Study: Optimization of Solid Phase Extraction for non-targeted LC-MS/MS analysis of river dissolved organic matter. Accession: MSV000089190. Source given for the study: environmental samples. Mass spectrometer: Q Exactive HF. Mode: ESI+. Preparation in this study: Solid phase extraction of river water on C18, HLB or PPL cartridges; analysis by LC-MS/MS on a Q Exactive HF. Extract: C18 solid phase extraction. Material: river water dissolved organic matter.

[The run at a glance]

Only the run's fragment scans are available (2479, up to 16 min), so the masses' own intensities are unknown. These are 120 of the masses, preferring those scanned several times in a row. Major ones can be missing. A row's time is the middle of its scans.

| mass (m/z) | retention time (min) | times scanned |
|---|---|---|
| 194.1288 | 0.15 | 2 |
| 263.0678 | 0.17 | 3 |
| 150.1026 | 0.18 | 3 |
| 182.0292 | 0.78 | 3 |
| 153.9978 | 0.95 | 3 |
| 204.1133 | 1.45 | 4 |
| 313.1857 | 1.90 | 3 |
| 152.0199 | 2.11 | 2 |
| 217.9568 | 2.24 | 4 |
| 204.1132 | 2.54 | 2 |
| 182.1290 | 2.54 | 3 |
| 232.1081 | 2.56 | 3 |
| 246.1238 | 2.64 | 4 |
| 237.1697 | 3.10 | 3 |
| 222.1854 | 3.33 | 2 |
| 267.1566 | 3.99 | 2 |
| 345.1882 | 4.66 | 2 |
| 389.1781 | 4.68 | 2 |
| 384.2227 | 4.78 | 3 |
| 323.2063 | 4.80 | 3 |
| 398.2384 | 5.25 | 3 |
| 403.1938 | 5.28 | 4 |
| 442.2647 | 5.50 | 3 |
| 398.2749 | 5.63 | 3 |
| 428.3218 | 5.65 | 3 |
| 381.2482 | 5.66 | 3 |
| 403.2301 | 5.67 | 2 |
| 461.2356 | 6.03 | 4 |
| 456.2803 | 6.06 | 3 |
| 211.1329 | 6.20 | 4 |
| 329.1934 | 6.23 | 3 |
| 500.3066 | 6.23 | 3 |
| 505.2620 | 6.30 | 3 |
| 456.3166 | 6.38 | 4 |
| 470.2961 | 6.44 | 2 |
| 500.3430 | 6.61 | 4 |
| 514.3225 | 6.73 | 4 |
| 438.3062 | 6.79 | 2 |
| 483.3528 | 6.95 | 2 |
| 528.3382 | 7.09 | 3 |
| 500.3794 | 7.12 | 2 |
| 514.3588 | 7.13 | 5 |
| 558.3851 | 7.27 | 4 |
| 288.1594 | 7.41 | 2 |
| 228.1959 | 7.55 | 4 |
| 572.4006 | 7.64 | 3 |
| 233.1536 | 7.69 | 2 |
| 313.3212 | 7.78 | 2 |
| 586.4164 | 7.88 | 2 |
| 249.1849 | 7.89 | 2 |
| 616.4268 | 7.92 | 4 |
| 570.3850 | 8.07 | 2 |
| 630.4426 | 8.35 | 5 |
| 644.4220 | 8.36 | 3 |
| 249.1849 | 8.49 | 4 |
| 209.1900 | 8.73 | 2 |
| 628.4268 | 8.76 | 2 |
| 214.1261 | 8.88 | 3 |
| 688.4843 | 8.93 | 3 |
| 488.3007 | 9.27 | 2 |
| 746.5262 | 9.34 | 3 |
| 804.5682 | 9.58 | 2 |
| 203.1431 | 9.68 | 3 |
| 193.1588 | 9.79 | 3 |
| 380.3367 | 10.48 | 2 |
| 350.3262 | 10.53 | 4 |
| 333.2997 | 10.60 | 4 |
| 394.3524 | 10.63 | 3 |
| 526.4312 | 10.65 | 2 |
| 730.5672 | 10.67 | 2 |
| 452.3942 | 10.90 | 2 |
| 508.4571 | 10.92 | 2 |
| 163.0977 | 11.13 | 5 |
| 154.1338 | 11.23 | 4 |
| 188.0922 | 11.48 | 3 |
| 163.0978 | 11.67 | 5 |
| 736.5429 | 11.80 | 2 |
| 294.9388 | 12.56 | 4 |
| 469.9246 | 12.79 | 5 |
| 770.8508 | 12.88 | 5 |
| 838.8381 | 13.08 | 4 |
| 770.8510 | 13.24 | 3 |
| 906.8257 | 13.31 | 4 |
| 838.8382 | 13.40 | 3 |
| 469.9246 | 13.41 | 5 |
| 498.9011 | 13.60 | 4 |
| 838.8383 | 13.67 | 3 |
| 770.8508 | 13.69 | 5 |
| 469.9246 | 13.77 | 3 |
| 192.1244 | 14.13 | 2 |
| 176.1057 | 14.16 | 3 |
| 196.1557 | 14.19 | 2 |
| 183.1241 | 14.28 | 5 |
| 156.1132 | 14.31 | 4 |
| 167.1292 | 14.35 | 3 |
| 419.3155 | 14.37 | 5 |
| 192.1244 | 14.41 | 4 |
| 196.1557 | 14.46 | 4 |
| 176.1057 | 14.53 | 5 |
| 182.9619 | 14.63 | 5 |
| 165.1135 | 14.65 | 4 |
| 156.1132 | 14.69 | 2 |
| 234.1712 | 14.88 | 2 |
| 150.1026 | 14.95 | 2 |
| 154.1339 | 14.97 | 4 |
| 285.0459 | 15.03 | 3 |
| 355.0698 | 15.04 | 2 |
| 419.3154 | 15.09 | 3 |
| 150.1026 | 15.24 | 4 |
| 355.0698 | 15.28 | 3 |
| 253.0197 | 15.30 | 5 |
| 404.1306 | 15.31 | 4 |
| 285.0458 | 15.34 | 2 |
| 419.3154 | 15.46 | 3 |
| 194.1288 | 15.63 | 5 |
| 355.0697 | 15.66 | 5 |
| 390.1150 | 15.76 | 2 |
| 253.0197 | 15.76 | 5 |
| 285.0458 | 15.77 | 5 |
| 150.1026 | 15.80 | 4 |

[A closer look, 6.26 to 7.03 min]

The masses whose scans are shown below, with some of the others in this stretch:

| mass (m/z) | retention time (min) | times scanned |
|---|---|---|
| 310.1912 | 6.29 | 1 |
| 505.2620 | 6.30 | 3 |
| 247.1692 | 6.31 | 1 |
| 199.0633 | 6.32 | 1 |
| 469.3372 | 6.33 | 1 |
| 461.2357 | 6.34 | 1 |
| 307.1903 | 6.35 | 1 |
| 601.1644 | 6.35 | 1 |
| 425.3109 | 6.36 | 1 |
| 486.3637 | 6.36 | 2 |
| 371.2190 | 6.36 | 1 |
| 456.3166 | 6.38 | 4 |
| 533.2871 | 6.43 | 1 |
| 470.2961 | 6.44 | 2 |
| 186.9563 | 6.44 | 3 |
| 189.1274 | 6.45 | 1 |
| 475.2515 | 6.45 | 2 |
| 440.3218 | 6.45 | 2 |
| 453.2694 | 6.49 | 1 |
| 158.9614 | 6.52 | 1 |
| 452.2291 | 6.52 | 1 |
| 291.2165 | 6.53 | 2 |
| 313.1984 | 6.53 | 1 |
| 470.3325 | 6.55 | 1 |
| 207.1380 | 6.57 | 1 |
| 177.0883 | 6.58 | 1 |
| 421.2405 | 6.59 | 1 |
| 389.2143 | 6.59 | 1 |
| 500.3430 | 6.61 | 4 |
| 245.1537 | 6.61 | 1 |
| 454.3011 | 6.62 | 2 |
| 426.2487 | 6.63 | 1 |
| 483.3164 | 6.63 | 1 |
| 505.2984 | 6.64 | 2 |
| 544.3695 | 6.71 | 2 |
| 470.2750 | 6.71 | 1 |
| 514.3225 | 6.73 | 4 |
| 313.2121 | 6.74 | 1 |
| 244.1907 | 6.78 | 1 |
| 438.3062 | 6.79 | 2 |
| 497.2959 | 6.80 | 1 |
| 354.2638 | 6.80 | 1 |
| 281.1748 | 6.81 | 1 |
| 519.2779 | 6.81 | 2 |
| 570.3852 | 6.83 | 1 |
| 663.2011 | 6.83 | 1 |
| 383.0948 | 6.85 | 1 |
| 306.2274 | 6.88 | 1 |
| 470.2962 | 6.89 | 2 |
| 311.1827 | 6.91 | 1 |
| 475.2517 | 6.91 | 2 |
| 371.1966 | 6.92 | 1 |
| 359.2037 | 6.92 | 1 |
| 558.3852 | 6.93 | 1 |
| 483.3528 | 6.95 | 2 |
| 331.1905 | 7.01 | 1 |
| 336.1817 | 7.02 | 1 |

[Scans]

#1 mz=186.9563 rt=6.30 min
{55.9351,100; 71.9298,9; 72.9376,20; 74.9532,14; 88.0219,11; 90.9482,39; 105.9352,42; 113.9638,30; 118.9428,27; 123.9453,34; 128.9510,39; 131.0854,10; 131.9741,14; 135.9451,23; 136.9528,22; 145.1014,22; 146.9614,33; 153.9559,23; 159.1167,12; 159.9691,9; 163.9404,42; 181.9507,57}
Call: Reads as inorganic or metal-containing ion. Confidence 0.80.

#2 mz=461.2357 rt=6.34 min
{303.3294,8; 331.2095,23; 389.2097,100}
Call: Composition C20H38NaO10+; not identified further. This scan alone may not settle the call. Much of the strong signal is not assigned to this ion.

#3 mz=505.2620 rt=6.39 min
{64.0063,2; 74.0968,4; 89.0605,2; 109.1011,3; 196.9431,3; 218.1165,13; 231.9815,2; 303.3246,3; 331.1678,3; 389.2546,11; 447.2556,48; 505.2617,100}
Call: Composition C22H42NaO11+; not identified further. This scan alone may not settle the call.

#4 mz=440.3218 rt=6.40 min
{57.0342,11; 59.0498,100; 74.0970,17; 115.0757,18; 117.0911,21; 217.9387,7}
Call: Best ion formula, uncertain: C21H46NO8+. Confidence 0.61.
Fragment ions: 57.0342 C3H5O+; 59.0498 C3H7O+; 115.0757 C6H11O2+; 117.0911 C6H13O2+

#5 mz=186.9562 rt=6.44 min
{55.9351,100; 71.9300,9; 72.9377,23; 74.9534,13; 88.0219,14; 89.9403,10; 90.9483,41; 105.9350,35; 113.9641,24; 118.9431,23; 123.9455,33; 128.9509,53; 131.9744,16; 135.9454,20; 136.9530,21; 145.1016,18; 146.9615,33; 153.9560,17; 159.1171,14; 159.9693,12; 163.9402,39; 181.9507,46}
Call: Reads as inorganic or metal-containing ion. Confidence 0.80.

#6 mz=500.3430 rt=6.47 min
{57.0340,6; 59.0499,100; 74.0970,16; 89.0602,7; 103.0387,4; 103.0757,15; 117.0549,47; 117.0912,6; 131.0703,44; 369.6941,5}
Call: Likely formula C23H46O10 ([M+NH4]+, ion C23H50NO10+). Confidence 0.84.
Fragment ions: 57.0340 C3H5O+; 59.0499 C3H7O+; 89.0602 C4H9O2+; 103.0387 C4H7O3+; 103.0757 C5H11O2+; 117.0549 C5H9O3+; 117.0912 C6H13O2+; 131.0703 C6H11O3+
Ranked candidates for C23H46O10 [M+NH4]+: CC(O)COC(C)COC(C)COC(C)COC(C)COC(C)COC(C)COCC(=O)O (in silico) (14%); CC(CO)OCC(C)OCC(C)OCC(C)OCC(C)OCC(C)OCC(C)OCC(=O)O (in silico) (4%); not listed (82%)

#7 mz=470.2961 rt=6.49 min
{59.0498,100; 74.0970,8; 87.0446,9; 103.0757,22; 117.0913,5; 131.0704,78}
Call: Likely formula C21H40O10 ([M+NH4]+, ion C21H44NO10+). Confidence 0.82.
Fragment ions: 59.0498 C3H7O+; 87.0446 C4H7O2+; 103.0757 C5H11O2+; 117.0913 C6H13O2+; 131.0704 C6H11O3+

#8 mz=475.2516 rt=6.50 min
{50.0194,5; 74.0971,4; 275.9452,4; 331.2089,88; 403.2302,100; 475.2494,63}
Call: Appears at about the same time as scan 7, and together they fit one molecule, C21H40O10, as [M+NH4]+ there and [M+Na]+ here. So this ion is probably C21H40NaO10+.
Fragment ions: 331.2089 C15H32NaO6+; 403.2302 C18H36NaO8+ (C3H4O2 lost); 475.2494 C21H40NaO10+ (precursor)

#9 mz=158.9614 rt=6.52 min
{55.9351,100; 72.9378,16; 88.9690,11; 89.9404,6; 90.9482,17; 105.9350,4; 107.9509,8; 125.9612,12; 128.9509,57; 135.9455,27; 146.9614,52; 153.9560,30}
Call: Reads as salt cluster ion. Confidence 0.80.

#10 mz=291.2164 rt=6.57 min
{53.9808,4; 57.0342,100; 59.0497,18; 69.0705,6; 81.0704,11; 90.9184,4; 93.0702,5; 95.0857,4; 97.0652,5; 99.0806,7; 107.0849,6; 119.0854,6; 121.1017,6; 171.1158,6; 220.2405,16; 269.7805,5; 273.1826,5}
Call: Likely formula C15H30O5 ([M+H]+, ion C15H31O5+). Confidence 0.84.
Fragment ions: 57.0342 C3H5O+; 59.0497 C3H7O+; 69.0705 C5H9+; 81.0704 C6H9+; 93.0702 C7H9+; 95.0857 C7H11+; 97.0652 C6H9O+; 99.0806 C6H11O+; 107.0849 C8H11+; 119.0854 C9H11+; 121.1017 C9H13+
Ranked candidates: C=CCOCC(C)OCC(C)OCC(C)OCC(C)O as [M+H]+ (34%); 2-[2-[2-(2-prop-2-enoxypropoxy)propoxy]propoxy]propan-1-ol, C=CCOC(C)COC(C)COC(C)COC(C)CO as [M+H]+ (12%); PPG (5), CC(O)COC(C)COC(C)COC(C)COC(C)CO as [M+H-H2O]+ (7%); not listed (47%)

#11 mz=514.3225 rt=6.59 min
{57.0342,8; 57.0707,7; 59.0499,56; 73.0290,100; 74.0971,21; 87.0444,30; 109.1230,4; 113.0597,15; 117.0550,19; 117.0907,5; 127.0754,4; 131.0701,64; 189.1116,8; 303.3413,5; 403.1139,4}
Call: Best ion formula, uncertain: C23H48NO11+. Confidence 0.80. Class: Carboxylic acids and derivatives.
Fragment ions: 57.0342 C3H5O+; 57.0707 C4H9+; 59.0499 C3H7O+; 73.0290 C3H5O2+; 87.0444 C4H7O2+; 113.0597 C6H9O2+; 117.0550 C5H9O3+; 117.0907 C6H13O2+; 127.0754 C7H11O2+; 131.0701 C6H11O3+; 189.1116 C9H17O4+

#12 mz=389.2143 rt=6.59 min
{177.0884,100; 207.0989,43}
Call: Formula: undetermined. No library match.

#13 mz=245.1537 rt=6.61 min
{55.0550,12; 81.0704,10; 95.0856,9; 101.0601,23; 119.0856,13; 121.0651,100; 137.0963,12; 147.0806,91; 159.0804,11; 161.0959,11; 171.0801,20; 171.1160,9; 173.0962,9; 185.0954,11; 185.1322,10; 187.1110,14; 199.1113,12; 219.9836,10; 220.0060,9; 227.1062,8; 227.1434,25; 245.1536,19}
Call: Composition C16H21O2+; not identified further. Confidence 1.00.
Fragment ions: 55.0550 C4H7+; 81.0704 C6H9+; 95.0856 C7H11+; 101.0601 C5H9O2+; 119.0856 C9H11+; 121.0651 C8H9O+; 137.0963 C9H13O+; 147.0806 C10H11O+ (C6H10O lost); 159.0804 C11H11O+ (C5H10O lost); 161.0959 C11H13O+ (C5H8O lost); 171.0801 C12H11O+ (C4H10O lost); 173.0962 C12H13O+ (C4H8O lost); 185.1322 C14H17+ (C2H4O2 lost); 199.1113 C14H15O+ (C2H6O lost); 227.1434 C16H19O+ (H2O lost); 245.1536 C16H21O2+ (precursor)

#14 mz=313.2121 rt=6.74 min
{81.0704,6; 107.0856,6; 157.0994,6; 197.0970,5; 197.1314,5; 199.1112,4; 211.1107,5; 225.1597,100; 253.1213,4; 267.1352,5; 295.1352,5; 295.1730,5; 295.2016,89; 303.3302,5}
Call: Composition C16H29N2O4+; not identified further. Confidence 0.98.
Fragment ions: 81.0704 C6H9+; 107.0856 C8H11+; 199.1112 C14H15O+; 225.1597 C12H21N2O2+ (C4H8O2 lost); 295.2016 C16H27N2O3+ (H2O lost)

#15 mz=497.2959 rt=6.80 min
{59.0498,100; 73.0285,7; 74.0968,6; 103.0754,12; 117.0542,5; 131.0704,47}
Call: Composition C23H45O11+; not identified further. Confidence 0.91.
Fragment ions: 59.0498 C3H7O+; 73.0285 C3H5O2+; 103.0754 C5H11O2+; 117.0542 C5H9O3+; 131.0704 C6H11O3+

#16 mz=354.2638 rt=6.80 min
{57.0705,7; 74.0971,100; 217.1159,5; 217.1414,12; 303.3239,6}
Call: Composition C20H36NO4+; not identified further. Confidence 1.00.
Fragment ions: 57.0705 C4H9+; 74.0971 C4H12N+

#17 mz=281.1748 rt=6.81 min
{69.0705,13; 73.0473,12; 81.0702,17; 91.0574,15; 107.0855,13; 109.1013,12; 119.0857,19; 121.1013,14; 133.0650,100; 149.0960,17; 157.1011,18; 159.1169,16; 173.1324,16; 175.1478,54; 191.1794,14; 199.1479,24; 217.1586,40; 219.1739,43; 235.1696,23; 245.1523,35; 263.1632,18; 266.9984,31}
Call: Likely formula C16H24O4 ([M+H]+, ion C16H25O4+). Confidence 0.94.
Fragment ions: 69.0705 C5H9+; 81.0702 C6H9+; 107.0855 C8H11+; 109.1013 C8H13+; 119.0857 C9H11+; 121.1013 C9H13+; 133.0650 C9H9O+; 149.0960 C10H13O+; 159.1169 C12H15+; 173.1324 C13H17+; 175.1478 C13H19+; 191.1794 C14H23+ (C2H2O4 lost); 199.1479 C15H19+; 217.1586 C15H21O+ (CH2O2 + H2O lost); 219.1739 C15H23O+ (CH2O3 lost); 235.1696 C15H23O2+ (CH2O2 lost)

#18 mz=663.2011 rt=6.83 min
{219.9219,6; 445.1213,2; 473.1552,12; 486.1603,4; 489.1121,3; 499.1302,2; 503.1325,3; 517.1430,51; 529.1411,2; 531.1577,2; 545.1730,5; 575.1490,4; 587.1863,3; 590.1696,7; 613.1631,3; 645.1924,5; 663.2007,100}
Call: Best formula C28H33F3N2O13 as [M+H]+; not identified further.
Fragment ions: 445.1213 C19H20F3N2O7+; 489.1121 C20H20F3N2O9+; 545.1730 C27H27F2N2O8+; 587.1863 C26H30F3N2O10+ (C2H4O3 lost); 590.1696 C25H30F2NO13+ (C3H4FN lost); 613.1631 C27H28F3N2O11+; 645.1924 C28H32F3N2O12+ (H2O lost); 663.2007 C28H34F3N2O13+ (precursor)

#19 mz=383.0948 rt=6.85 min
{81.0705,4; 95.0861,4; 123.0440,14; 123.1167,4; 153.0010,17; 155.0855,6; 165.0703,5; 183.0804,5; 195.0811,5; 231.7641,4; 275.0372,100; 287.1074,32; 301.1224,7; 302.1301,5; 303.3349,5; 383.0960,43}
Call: Composition C21H19O5S+; not identified further. Confidence 0.93.
Fragment ions: 81.0705 C6H9+; 95.0861 C7H11+; 123.0440 C7H7O2+; 153.0010 C7H5O2S+; 155.0855 C12H11+; 165.0703 C13H9+; 183.0804 C13H11O+; 195.0811 C14H11O+; 275.0372 C14H11O4S+; 287.1074 C20H15O2+ (CH4O3S lost); 301.1224 C21H17O2+ (H2O3S lost); 383.0960 C21H19O5S+ (precursor)

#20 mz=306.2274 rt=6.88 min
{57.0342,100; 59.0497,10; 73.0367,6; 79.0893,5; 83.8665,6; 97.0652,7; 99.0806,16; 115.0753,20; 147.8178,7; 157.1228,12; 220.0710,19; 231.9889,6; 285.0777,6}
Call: Likely formula C15H28O5 ([M+NH4]+, ion C15H32NO5+). Confidence 0.93.
Fragment ions: 57.0342 C3H5O+; 59.0497 C3H7O+; 97.0652 C6H9O+; 99.0806 C6H11O+; 115.0753 C6H11O2+; 157.1228 C9H17O2+

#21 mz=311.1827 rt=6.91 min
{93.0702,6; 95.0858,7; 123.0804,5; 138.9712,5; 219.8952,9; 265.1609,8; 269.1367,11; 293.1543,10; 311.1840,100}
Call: Appears at about the same time as scan 20, and together they fit one molecule, C15H28O5, as [M+NH4]+ there and [M+Na]+ here. So this ion is probably C15H28NaO5+.

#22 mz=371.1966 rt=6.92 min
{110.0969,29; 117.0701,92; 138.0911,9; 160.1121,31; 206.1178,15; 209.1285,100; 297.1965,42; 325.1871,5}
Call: Composition C21H27N2O4+; not identified further. Confidence 1.00. Class: Carboxylic acids and derivatives.
Fragment ions: 110.0969 C7H12N+; 117.0701 C9H9+; 138.0911 C8H12NO+; 160.1121 C11H14N+; 206.1178 C12H16NO2+; 209.1285 C11H17N2O2+; 297.1965 C19H25N2O+ (C2H2O3 lost)

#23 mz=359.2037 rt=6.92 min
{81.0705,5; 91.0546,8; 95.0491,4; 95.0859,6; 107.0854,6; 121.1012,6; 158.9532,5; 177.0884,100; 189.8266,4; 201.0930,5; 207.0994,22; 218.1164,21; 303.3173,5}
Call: By mass alone: 121.1012 C9H13+, 107.0854 C8H11+, 95.0859 C7H11+, 91.0546 C7H7+. Ranked ion formulas (unconfirmed): C16H32NaO7+, score 0.12. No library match.

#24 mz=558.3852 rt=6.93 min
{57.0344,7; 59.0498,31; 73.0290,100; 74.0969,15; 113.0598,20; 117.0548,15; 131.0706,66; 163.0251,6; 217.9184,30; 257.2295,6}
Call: Likely formula C26H52O11 ([M+NH4]+, ion C26H56NO11+). Confidence 0.93.
Fragment ions: 57.0344 C3H5O+; 59.0498 C3H7O+; 73.0290 C3H5O2+; 113.0598 C6H9O2+; 117.0548 C5H9O3+; 131.0706 C6H11O3+

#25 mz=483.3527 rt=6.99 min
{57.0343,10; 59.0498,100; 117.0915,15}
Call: [M+H]+, C24H50O9, CC(O)COC(C)COC(C)COC(C)COC(C)COC(C)COC(C)COC(C)CO, PPG (8) [level 2]. (Organic oxygen compounds > Organooxygen compounds).
Fragment ions: 57.0343 C3H5O+; 59.0498 C3H7O+; 117.0915 C6H13O2+

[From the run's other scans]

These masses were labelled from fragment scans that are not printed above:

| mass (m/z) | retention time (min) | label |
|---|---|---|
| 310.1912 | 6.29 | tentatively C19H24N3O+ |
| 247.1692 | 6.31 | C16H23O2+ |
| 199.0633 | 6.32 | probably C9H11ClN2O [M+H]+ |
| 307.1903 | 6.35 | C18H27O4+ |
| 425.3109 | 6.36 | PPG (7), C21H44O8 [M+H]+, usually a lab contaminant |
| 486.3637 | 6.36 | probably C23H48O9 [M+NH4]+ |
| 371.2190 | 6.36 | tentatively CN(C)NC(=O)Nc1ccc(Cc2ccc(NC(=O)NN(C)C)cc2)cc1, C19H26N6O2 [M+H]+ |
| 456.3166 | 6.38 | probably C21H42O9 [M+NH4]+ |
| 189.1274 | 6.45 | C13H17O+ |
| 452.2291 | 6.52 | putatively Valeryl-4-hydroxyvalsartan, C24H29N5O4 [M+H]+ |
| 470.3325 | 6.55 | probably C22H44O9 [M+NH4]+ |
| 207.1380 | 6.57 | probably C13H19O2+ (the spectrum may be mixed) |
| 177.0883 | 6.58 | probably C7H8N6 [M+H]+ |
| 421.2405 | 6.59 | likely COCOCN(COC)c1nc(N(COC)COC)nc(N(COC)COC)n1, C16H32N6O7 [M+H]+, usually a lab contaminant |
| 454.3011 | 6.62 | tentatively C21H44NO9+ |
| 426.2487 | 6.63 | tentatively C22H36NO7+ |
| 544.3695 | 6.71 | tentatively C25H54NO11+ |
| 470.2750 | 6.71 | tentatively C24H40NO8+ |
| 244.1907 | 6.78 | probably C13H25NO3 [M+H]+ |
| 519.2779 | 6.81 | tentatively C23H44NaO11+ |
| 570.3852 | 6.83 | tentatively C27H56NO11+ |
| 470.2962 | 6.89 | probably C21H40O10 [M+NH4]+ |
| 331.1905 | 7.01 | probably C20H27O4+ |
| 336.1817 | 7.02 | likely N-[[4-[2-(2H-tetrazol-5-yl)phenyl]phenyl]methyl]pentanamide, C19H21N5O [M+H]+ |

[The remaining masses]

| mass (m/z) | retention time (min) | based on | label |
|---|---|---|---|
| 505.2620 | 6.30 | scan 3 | probably C22H42NaO11+ |
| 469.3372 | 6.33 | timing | probably [M+H]+ of the molecule that gives 486.3637 (C23H48O9) |
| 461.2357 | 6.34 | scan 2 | probably C20H38NaO10+ (the spectrum may be mixed) |
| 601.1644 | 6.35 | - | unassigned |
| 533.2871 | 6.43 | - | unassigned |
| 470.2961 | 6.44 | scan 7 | probably C21H40O10 [M+NH4]+ |
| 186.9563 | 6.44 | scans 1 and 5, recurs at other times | probably an inorganic or metal-containing ion (perhaps background, or a peak's tail) |
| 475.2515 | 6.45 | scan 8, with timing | probably [M+Na]+ of the molecule that gives 470.2961 (C21H40O10) |
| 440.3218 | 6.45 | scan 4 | tentatively C21H46NO8+ |
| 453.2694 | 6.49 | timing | probably [M+H]+ of the molecule that gives 470.2961 (C21H40O10) |
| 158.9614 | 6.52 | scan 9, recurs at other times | probably a salt cluster ion (perhaps background, or a peak's tail) |
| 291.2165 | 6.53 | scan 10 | probably C15H30O5 [M+H]+ |
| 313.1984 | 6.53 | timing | probably [M+Na]+ of the molecule that gives 291.2165 (C15H30O5) |
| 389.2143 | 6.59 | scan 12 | unassigned |
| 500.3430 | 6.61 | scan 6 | probably C23H46O10 [M+NH4]+ |
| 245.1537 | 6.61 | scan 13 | C16H21O2+ |
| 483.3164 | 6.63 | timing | probably [M+H]+ of the molecule that gives 500.3430 (C23H46O10) |
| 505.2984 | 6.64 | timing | probably [M+Na]+ of the molecule that gives 500.3430 (C23H46O10) |
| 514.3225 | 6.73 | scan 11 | tentatively C23H48NO11+ |
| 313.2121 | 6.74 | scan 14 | C16H29N2O4+ |
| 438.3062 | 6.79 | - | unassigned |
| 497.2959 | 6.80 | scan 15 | C23H45O11+ |
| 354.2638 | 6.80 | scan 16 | C20H36NO4+ |
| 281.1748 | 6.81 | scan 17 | probably C16H24O4 [M+H]+ |
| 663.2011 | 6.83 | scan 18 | probably C28H33F3N2O13 [M+H]+ |
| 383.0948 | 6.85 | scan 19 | C21H19O5S+ |
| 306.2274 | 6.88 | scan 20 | probably C15H28O5 [M+NH4]+ |
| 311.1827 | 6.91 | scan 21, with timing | probably [M+Na]+ of the molecule that gives 306.2274 (C15H28O5) |
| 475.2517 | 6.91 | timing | probably [M+Na]+ of the molecule that gives 470.2962 (C21H40O10) |
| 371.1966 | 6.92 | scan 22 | C21H27N2O4+ |
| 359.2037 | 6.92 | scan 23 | unassigned |
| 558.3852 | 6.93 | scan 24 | probably C26H52O11 [M+NH4]+ |
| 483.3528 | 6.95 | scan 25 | putatively PPG (8), C24H50O9 [M+H]+, usually a lab contaminant |

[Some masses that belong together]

- At 6.36 min, 2 masses probably come from one molecule, C23H48O9: 486.3637 [M+NH4]+ and 469.3372 [M+H]+.
- At 6.44 min, 3 masses probably come from one molecule, C21H40O10: 470.2961 [M+NH4]+, 453.2694 [M+H]+ and 475.2515 [M+Na]+.
- At 6.53 min, 2 masses probably come from one molecule, C15H30O5: 291.2165 [M+H]+ and 313.1984 [M+Na]+.
- At 6.61 min, 3 masses probably come from one molecule, C23H46O10: 500.3430 [M+NH4]+, 483.3164 [M+H]+ and 505.2984 [M+Na]+.
- At 6.88 min, 2 masses probably come from one molecule, C15H28O5: 306.2274 [M+NH4]+ and 311.1827 [M+Na]+.
- At 6.89 min, 2 masses probably come from one molecule, C21H40O10: 470.2962 [M+NH4]+ and 475.2517 [M+Na]+.